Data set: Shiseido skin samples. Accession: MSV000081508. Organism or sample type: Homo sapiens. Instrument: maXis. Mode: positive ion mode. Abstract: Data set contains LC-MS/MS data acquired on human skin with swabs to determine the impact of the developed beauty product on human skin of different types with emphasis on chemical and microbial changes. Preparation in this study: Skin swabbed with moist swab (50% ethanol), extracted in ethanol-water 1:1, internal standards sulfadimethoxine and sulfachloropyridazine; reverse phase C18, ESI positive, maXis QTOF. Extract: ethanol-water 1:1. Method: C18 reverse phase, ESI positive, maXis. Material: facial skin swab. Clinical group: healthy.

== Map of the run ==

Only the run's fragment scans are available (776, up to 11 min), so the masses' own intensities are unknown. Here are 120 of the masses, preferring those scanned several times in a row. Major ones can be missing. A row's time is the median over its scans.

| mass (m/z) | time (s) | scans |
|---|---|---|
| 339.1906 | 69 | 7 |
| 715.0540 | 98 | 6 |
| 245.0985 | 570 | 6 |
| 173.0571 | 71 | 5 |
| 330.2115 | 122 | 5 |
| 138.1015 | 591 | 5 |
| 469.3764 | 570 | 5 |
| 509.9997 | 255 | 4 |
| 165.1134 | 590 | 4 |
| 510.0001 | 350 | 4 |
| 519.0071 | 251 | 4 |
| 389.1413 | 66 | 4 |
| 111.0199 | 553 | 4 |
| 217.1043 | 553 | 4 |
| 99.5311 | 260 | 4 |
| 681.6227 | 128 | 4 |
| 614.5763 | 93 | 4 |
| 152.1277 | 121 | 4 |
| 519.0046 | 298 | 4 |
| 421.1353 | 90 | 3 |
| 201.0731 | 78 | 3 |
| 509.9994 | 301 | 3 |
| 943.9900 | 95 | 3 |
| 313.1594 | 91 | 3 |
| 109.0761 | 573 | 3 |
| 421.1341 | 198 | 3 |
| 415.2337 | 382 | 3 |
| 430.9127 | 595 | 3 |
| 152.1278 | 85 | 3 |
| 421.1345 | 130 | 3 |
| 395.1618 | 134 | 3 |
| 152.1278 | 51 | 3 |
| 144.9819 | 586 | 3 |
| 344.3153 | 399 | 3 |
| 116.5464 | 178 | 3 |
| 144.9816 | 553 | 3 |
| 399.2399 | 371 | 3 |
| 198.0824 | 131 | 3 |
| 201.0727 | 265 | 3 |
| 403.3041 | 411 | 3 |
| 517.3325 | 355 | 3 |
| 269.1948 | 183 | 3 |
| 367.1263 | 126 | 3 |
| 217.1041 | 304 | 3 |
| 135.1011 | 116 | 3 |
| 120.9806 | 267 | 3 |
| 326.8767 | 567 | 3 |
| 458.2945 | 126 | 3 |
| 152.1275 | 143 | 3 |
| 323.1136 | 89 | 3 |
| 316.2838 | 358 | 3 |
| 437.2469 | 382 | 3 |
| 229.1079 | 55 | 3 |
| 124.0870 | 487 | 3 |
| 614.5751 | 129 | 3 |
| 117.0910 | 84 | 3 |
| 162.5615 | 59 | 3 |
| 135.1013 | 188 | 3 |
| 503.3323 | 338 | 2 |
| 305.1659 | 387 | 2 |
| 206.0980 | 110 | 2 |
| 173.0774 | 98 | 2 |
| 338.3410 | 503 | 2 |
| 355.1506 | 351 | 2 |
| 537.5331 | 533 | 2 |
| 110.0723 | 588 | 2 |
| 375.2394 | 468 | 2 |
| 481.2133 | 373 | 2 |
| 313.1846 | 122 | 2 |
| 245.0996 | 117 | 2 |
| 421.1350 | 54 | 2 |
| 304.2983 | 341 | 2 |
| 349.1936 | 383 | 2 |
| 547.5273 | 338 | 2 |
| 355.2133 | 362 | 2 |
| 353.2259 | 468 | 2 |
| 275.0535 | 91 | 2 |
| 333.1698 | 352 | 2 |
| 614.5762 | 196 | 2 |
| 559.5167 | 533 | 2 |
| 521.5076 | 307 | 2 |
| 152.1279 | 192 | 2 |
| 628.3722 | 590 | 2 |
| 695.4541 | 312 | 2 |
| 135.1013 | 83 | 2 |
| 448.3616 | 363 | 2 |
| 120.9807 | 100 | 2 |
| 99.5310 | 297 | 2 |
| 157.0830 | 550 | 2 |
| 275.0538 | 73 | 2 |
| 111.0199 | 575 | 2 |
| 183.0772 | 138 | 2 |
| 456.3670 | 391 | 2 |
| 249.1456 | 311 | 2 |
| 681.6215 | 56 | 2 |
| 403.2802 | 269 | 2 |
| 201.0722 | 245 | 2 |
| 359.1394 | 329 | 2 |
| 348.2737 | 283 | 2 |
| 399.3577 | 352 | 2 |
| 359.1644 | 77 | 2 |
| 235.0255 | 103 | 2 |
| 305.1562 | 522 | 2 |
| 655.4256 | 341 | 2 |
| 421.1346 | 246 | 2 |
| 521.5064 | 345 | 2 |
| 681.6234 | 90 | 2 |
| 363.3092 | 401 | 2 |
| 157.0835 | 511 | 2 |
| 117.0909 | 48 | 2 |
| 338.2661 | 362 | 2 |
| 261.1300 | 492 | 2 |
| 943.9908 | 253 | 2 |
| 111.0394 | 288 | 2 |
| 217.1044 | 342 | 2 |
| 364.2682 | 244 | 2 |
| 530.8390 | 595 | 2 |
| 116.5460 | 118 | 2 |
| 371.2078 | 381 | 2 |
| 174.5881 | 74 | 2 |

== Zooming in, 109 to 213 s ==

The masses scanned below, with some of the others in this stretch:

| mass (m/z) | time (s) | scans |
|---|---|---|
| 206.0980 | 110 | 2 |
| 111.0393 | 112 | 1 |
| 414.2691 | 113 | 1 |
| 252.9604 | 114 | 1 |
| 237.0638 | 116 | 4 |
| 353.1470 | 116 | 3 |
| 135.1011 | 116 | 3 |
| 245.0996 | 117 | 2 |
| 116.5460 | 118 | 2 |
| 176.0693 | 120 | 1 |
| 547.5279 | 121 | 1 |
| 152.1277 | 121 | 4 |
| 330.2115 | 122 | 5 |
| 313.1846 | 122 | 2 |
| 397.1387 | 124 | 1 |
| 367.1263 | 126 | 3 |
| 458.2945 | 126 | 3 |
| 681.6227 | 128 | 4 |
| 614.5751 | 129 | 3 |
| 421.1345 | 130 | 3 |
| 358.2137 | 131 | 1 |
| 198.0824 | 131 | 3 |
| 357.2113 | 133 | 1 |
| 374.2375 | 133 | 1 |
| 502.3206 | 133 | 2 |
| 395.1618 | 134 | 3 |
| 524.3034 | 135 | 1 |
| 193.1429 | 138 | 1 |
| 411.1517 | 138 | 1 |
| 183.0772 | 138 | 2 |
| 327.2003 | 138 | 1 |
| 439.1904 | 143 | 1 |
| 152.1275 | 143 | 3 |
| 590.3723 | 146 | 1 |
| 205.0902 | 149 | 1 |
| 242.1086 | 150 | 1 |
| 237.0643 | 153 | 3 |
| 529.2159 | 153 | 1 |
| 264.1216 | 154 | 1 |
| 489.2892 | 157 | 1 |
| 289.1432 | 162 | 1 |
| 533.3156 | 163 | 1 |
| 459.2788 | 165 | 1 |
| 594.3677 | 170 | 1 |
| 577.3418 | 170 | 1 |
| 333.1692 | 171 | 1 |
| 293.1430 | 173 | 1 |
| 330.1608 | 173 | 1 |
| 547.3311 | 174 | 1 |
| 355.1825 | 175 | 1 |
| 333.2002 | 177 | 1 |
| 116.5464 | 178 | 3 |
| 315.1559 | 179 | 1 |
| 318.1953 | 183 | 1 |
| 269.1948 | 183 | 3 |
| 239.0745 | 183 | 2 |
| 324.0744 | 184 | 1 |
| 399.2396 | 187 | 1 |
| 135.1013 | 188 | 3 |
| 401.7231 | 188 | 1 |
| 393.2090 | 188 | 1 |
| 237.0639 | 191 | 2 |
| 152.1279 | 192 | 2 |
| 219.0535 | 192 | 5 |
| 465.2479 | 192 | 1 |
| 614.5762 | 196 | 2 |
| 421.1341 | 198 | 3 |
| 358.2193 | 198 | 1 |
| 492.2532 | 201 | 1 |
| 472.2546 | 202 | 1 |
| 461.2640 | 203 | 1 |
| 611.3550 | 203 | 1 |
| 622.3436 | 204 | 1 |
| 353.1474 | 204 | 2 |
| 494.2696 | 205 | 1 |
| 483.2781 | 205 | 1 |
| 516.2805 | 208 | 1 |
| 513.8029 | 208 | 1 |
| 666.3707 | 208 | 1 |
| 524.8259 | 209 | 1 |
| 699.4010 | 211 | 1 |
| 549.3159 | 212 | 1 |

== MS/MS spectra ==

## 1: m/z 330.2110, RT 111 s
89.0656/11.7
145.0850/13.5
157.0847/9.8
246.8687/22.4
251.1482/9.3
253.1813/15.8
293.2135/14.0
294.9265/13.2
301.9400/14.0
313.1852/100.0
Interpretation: Best ion formula, uncertain: C13H32NO8+. Another ion of the same compound would help confirm this.
Fragment ions:
- 145.0850 = C7H13O3+
- 157.0847 = C8H13O3+
- 251.1482 = C11H23O6+
- 313.1852 = C13H29O8+ (loss of NH3)

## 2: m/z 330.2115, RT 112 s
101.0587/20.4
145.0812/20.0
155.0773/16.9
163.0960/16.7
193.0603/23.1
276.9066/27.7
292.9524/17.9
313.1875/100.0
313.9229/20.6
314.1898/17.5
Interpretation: Best ion formula, uncertain: C13H32NO8+. Another ion of the same compound would help confirm this. Some main peaks are unassigned, so the spectrum may be mixed.

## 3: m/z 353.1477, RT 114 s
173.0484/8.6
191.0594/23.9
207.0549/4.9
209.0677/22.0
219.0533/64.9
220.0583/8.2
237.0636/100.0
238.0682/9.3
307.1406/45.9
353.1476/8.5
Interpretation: Best ion formula, uncertain: C20H21N2O4+.
Fragment ions:
- 191.0594 = C13H7N2+
- 207.0549 = C13H7N2O+
- 237.0636 = C14H9N2O2+
- 353.1476 = C20H21N2O4+ (precursor)

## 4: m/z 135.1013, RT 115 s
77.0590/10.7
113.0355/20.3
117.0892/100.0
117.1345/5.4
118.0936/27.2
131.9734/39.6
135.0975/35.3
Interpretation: Best ion formula, uncertain: C6H15O3+. A better scan would help confirm this.
Fragment ions:
- 77.0590 = C3H9O2+ (loss of C3H6O)
- 117.0892 = C6H13O2+ (loss of H2O)

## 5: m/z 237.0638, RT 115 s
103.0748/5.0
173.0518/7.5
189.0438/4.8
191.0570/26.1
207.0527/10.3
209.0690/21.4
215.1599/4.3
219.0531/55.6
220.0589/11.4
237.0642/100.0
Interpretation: Best ion formula, uncertain: C14H9N2O2+. A better scan would help confirm this.
Fragment ions:
- 209.0690 = C13H9N2O+ (loss of CO)
- 237.0642 = C14H9N2O2+ (precursor)

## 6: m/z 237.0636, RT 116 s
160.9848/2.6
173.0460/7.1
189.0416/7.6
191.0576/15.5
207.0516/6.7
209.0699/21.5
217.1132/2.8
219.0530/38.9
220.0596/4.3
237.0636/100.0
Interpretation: Best ion formula, uncertain: C14H9N2O2+. A better scan would help confirm this.
Fragment ions:
- 209.0699 = C13H9N2O+ (loss of CO)
- 237.0636 = C14H9N2O2+ (precursor)

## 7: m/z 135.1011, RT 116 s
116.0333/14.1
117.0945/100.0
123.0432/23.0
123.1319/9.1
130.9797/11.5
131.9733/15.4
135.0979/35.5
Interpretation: Ion formula C6H15O3+; adduct and structure open. A better scan would help confirm this. Some main peaks are unassigned, so the spectrum may be mixed.

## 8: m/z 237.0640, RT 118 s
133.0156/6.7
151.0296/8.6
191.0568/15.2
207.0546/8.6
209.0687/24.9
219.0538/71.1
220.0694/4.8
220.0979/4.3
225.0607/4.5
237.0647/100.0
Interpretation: Likely metal adduct ion.

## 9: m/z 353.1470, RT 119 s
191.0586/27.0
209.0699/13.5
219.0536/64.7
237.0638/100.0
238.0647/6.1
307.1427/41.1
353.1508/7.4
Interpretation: Best ion formula, uncertain: C20H21N2O4+. A better scan would help confirm this.
Fragment ions:
- 209.0699 = C13H9N2O+
- 237.0638 = C14H9N2O2+
- 307.1427 = C19H19N2O2+ (loss of CH2O2)
- 353.1508 = C20H21N2O4+ (precursor)

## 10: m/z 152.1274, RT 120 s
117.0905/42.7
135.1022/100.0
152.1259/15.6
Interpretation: Ion C6H18NO3+, likely [M+NH4]+ of C6H14O3; structure open. Likely class: Organooxygen compounds.
Fragment ions:
- 117.0905 = C6H13O2+ (loss of H2O + NH3)
- 135.1022 = C6H15O3+ (loss of NH3)
Chance of each structure for C6H14O3 [M+NH4]+:
- 1,1'-oxydi-2-propanol, CC(O)COCC(C)O: 17%
- poly(propylene glycol) macromolecule, CC(O)COC(C)CO: 12%
- 3-(3-hydroxypropoxy)propan-1-ol, OCCCOCCCO: 7%
- something else: 64%

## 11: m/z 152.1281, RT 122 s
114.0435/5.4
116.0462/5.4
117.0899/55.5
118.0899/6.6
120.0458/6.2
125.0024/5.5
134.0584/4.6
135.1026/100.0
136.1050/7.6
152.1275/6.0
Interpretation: Ion C6H18NO3+, likely [M+NH4]+ of C6H14O3; structure open. A better scan would help confirm this.
Fragment ions:
- 117.0899 = C6H13O2+ (loss of H2O + NH3)
- 135.1026 = C6H15O3+ (loss of NH3)
- 152.1275 = C6H18NO3+ (precursor)
Chance of each structure for C6H14O3 [M+NH4]+:
- 1,1'-oxydi-2-propanol, CC(O)COCC(C)O: 12%
- poly(propylene glycol) macromolecule, CC(O)COC(C)CO: 9%
- 3-(3-hydroxypropoxy)propan-1-ol, OCCCOCCCO: 5%
- something else: 74%

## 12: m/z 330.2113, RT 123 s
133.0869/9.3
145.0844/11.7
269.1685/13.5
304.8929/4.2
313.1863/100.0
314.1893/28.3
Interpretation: Best ion formula, uncertain: C13H32NO8+. Another ion of the same compound would help confirm this.
Fragment ions:
- 133.0869 = C6H13O3+
- 145.0844 = C7H13O3+
- 313.1863 = C13H29O8+ (loss of NH3)

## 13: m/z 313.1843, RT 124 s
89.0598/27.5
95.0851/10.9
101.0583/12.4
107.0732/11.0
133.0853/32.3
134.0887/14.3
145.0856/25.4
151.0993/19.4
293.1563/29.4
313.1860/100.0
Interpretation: Ion C13H29O8+, likely [M+H]+ of C13H28O8; structure open. A better scan would help confirm this.
Fragment ions:
- 89.0598 = C4H9O2+
- 95.0851 = C7H11+
- 101.0583 = C5H9O2+
- 133.0853 = C6H13O3+
- 145.0856 = C7H13O3+
- 313.1860 = C13H29O8+ (precursor)
Chance of each structure for C13H28O8 [M+H]+:
- OCCOCCOCCOCC(O)COCCOCCO (in silico): 8%
- pentaerythritol ethoxylate (3/4 EO/OH), OCCOCC(COCCO)(COCCO)COCCO: 5%
- something else: 87%

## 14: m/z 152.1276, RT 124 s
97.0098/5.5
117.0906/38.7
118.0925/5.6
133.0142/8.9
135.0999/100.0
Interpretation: Ion C6H18NO3+, likely [M+NH4]+ of C6H14O3; structure open.
Fragment ions:
- 117.0906 = C6H13O2+ (loss of H2O + NH3)
- 135.0999 = C6H15O3+ (loss of NH3)
Chance of each structure for C6H14O3 [M+NH4]+:
- 1,1'-oxydi-2-propanol, CC(O)COCC(C)O: 17%
- poly(propylene glycol) macromolecule, CC(O)COC(C)CO: 12%
- 3-(3-hydroxypropoxy)propan-1-ol, OCCCOCCCO: 7%
- something else: 64%

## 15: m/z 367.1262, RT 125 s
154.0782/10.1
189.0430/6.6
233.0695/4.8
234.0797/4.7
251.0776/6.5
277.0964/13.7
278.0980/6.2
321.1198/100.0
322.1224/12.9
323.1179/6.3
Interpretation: Losses from the precursor: CH2O2 to 321.1198. Ranked ion formulas (unconfirmed): C18H18F3N2O3+ 0.20.

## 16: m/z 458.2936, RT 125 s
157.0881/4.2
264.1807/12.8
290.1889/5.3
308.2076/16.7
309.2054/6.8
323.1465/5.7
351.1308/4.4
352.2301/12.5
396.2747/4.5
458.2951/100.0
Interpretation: Ranked ion formulas (unconfirmed): C24H44NO5S+ 0.29.

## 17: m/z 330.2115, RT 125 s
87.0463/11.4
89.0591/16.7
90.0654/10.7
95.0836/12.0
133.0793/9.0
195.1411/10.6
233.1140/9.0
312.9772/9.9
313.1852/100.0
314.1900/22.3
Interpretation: Elutes with scan 13, and together they fit one molecule, C13H28O8, as [M+H]+ there and [M+NH4]+ here. That would make the ion C13H32NO8+.
Fragment ions:
- 89.0591 = C4H9O2+
- 313.1852 = C13H29O8+ (loss of NH3)

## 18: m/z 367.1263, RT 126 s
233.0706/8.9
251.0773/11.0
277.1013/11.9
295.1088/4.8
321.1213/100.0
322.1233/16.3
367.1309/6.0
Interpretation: Losses from the precursor: CH2O2 to 321.1213. Ranked ion formulas (unconfirmed): C18H18F3N2O3+ 0.46.

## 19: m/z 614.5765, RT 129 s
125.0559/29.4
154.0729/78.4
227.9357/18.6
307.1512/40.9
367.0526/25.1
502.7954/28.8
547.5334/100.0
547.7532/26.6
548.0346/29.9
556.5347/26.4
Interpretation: Ranked ion formulas (unconfirmed): C37H76NO5+ 0.14.

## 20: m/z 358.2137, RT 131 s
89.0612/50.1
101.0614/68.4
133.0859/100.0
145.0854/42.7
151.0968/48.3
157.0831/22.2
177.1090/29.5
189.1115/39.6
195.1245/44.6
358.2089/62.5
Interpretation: Small ions: 101.0614 C5H9O2+, 89.0612 C4H9O2+.

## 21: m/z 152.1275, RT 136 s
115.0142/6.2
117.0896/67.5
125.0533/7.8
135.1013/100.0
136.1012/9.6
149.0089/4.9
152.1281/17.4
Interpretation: Ion C6H18NO3+, likely [M+NH4]+ of C6H14O3; structure open. Likely class: Organooxygen compounds.
Fragment ions:
- 117.0896 = C6H13O2+ (loss of H2O + NH3)
- 135.1013 = C6H15O3+ (loss of NH3)
- 152.1281 = C6H18NO3+ (precursor)
Chance of each structure for C6H14O3 [M+NH4]+:
- 1,1'-oxydi-2-propanol, CC(O)COCC(C)O: 17%
- poly(propylene glycol) macromolecule, CC(O)COC(C)CO: 12%
- 3-(3-hydroxypropoxy)propan-1-ol, OCCCOCCCO: 7%
- something else: 64%

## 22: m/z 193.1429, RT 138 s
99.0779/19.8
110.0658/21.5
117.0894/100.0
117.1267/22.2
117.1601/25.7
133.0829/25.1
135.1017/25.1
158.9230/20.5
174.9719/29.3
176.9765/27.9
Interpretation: Small ions: 117.1267 C7H17O+. Ranked ion formulas (unconfirmed): C9H21O4+ 0.11.

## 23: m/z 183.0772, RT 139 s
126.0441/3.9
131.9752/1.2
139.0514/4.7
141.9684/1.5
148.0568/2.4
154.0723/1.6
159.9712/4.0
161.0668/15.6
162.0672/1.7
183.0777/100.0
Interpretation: Likely inorganic or metal-containing ion. A better scan would help confirm this.

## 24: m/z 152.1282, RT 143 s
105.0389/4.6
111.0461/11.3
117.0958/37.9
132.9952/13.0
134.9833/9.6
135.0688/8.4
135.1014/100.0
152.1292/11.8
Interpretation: Ion C6H18NO3+, likely [M+NH4]+ of C6H14O3; structure open. A better scan would help confirm this.
Fragment ions:
- 135.1014 = C6H15O3+ (loss of NH3)
- 152.1292 = C6H18NO3+ (precursor)
Chance of each structure for C6H14O3 [M+NH4]+:
- 1,1'-oxydi-2-propanol, CC(O)COCC(C)O: 12%
- 2-(2-Ethoxyethoxy)ethanol, CCOCCOCCO: 9%
- something else: 79%

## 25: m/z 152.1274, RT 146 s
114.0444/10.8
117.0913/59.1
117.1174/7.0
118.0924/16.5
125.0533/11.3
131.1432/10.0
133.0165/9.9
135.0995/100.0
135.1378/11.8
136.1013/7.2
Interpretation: Ion formula C6H18NO3+; adduct and structure open. A better scan would help confirm this.

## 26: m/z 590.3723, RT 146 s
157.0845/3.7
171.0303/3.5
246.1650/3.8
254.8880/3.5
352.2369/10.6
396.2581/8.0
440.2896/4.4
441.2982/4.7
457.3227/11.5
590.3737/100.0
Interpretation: Ranked ion formulas (unconfirmed): C33H52NO8+ 0.11.

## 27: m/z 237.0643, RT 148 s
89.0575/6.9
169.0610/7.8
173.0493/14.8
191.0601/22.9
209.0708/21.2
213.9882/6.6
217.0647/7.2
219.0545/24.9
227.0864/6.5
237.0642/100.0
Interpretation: Best ion formula, uncertain: C14H9N2O2+. A better scan would help confirm this.
Fragment ions:
- 191.0601 = C13H7N2+ (loss of CH2O2)
- 209.0708 = C13H9N2O+ (loss of CO)
- 237.0642 = C14H9N2O2+ (precursor)
Chance of each structure for C14H8N2O2 [M+H]+:
- Quinolactacide, O=C1c2c([nH]c3ccccc3c2=O)-c2cccn21: 10%
- something else: 90%

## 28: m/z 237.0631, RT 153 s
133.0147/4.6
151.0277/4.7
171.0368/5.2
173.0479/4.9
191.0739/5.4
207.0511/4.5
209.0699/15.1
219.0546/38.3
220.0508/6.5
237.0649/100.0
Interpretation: Likely metal adduct ion.

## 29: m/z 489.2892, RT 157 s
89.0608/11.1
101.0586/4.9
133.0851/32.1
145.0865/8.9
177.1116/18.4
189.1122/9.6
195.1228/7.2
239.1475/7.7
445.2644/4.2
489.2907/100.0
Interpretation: Level 3: related to the [M+H]+ ion of decaethylene glycol, OCCOCCOCCOCCOCCOCCOCCOCCOCCOCCO, with +CH2O (+30.0106 Da). 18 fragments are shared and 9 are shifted. Formula C21H44O12, [M+H]+. The scaffold is a hypothesis.
Fragment ions:
- 89.0608 = C4H9O2+
- 133.0851 = C6H13O3+
- 177.1116 = C8H17O4+
- 195.1228 = C8H19O5+
- 239.1475 = C10H23O6+
- 445.2644 = C19H41O11+ (loss of C2H4O)
- 489.2907 = C21H45O12+ (precursor)

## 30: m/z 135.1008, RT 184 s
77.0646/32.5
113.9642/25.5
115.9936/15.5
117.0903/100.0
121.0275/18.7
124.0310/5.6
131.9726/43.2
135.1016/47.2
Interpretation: Best ion formula, uncertain: C6H15O3+. A better scan would help confirm this.

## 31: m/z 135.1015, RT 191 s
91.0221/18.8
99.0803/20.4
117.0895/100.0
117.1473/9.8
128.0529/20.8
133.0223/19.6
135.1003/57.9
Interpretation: Best ion formula, uncertain: C6H15O3+.
Fragment ions:
- 99.0803 = C6H11O+ (loss of 2 H2O)
- 117.0895 = C6H13O2+ (loss of H2O)
- 135.1003 = C6H15O3+ (precursor)
Chance of each structure for C6H14O3 [M+H]+:
- 1,1'-oxydi-2-propanol, CC(O)COCC(C)O: 7%
- 3-methylpentane-1,2,4-triol, CC(O)C(C)C(O)CO: 6%
- 1-methoxy-3-methylbutane-2,3-diol, COCC(O)C(C)(C)O (in silico): 5%
- something else: 82%

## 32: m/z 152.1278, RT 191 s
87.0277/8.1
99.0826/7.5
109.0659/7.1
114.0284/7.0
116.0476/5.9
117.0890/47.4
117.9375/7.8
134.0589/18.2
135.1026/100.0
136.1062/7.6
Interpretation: Best ion formula, uncertain: C6H18NO3+. Another ion of the same compound would help confirm this.
Fragment ions:
- 135.1026 = C6H15O3+ (loss of NH3)

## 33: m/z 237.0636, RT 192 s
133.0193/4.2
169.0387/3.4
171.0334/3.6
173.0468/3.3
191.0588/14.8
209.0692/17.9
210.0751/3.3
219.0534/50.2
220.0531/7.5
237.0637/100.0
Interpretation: Best ion formula, uncertain: C14H9N2O2+. A better scan would help confirm this.
Fragment ions:
- 191.0588 = C13H7N2+ (loss of CH2O2)
- 209.0692 = C13H9N2O+ (loss of CO)
- 237.0637 = C14H9N2O2+ (precursor)
Chance of each structure for C14H8N2O2 [M+H]+:
- O=c1[nH]c2cc3c4c(cccc4c2[nH]c1=O)C=C3: 15%
- O=c1ccc2nc(O)cc3c4ccccc4n1c23: 6%
- O=c1cccc(C#CC#Cc2cccc(=O)[nH]2)[nH]1: 5%
- something else: 74%

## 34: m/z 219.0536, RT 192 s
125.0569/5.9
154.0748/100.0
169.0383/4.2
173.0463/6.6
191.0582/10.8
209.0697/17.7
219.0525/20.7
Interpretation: Losses from the precursor: CO to 191.0582. Ranked ion formulas (unconfirmed): C7H12N2O4P+ 0.15.

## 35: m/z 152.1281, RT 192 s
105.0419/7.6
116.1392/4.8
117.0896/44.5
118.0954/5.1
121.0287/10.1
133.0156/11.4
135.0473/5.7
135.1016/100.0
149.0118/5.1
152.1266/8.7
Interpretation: Best ion formula, uncertain: C6H18NO3+. Another ion of the same compound would help confirm this.
Fragment ions:
- 117.0896 = C6H13O2+ (loss of H2O + NH3)
- 135.1016 = C6H15O3+ (loss of NH3)
- 152.1266 = C6H18NO3+ (precursor)

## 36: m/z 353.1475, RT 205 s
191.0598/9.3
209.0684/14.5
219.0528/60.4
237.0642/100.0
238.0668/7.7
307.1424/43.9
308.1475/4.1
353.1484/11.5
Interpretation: Best ion formula, uncertain: C20H21N2O4+. A better scan would help confirm this.
Fragment ions:
- 191.0598 = C13H7N2+
- 237.0642 = C14H9N2O2+
- 307.1424 = C19H19N2O2+ (loss of CH2O2)
- 353.1484 = C20H21N2O4+ (precursor)

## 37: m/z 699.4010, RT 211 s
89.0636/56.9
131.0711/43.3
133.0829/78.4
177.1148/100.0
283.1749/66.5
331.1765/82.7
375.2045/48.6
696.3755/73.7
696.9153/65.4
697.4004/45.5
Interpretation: Not annotated.

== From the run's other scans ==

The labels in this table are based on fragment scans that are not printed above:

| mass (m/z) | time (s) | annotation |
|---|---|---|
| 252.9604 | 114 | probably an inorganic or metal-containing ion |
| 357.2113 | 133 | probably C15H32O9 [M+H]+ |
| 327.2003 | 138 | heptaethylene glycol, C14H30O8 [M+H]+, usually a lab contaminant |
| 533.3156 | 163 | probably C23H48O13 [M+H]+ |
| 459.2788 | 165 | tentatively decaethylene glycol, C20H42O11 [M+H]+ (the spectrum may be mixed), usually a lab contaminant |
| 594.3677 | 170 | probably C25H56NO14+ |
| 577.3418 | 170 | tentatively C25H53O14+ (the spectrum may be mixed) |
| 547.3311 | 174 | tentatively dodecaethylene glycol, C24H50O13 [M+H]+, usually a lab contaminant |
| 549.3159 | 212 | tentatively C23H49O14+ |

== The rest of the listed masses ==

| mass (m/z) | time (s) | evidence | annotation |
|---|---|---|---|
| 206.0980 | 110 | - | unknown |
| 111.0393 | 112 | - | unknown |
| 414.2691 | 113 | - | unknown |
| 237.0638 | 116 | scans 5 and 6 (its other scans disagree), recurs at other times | tentatively C14H9N2O2+ (perhaps background, or a peak's tail) |
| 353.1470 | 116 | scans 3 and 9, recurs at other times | tentatively C20H21N2O4+ (perhaps background, or a peak's tail) |
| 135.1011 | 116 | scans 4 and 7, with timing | probably [M+H]+ of the molecule that gives 152.1277 (C6H14O3) |
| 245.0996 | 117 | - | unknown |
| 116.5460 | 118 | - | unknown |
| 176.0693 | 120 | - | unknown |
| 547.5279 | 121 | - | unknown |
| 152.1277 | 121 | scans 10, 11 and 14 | probably C6H14O3 [M+NH4]+ |
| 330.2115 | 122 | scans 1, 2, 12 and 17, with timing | probably [M+NH4]+ of the molecule that gives 313.1846 (C13H28O8) |
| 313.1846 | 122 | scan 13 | probably C13H28O8 [M+H]+ |
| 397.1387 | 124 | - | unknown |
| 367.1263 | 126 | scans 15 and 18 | unknown |
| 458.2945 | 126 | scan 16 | unknown |
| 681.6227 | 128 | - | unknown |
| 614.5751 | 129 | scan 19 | unknown |
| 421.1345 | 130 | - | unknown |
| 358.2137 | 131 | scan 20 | unknown |
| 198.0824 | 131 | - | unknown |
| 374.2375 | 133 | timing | probably [M+NH4]+ of the molecule that gives 357.2113 (C15H32O9) |
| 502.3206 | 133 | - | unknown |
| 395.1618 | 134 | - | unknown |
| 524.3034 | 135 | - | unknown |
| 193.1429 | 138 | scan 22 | unknown |
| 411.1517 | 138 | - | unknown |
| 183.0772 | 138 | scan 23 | probably an inorganic or metal-containing ion |
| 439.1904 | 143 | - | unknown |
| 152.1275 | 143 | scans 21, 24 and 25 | probably C6H14O3 [M+NH4]+ |
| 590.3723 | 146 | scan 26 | unknown |
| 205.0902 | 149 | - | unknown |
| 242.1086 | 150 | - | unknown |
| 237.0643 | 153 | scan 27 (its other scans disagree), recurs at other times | tentatively C14H9N2O2+ (perhaps background, or a peak's tail) |
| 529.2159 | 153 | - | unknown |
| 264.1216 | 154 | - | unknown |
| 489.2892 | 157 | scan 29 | probably C21H44O12 [M+H]+ |
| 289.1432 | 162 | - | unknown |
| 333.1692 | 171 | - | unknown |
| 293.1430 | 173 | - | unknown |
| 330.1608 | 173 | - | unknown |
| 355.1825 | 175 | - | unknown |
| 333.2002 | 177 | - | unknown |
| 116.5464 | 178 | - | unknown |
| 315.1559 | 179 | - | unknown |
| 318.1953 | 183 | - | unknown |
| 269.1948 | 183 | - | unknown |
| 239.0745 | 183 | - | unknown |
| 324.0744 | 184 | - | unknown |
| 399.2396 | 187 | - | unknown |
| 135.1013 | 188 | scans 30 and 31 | tentatively C6H15O3+ |
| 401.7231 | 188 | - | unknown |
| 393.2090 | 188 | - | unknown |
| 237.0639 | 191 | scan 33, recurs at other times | tentatively C14H9N2O2+ (perhaps background, or a peak's tail) |
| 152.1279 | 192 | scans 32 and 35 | tentatively C6H18NO3+ |
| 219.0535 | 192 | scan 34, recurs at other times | unknown (perhaps background, or a peak's tail) |
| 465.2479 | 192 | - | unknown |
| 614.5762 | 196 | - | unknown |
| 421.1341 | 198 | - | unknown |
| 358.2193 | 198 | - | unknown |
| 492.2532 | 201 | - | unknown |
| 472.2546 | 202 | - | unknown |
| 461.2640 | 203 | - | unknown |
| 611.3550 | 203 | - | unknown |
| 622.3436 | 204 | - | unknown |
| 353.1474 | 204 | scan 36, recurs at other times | tentatively C20H21N2O4+ (perhaps background, or a peak's tail) |
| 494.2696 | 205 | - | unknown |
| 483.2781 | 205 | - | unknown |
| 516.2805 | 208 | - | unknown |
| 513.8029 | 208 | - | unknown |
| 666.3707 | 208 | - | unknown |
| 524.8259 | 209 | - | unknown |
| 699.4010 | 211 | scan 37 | unknown |

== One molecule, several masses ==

- At 121 s, 2 masses probably come from one molecule, C6H14O3: 152.1277 [M+NH4]+ and 135.1011 [M+H]+.
- At 122 s, 2 masses probably come from one molecule, C13H28O8: 313.1846 [M+H]+ and 330.2115 [M+NH4]+.
- At 133 s, 2 masses probably come from one molecule, C15H32O9: 357.2113 [M+H]+ and 374.2375 [M+NH4]+.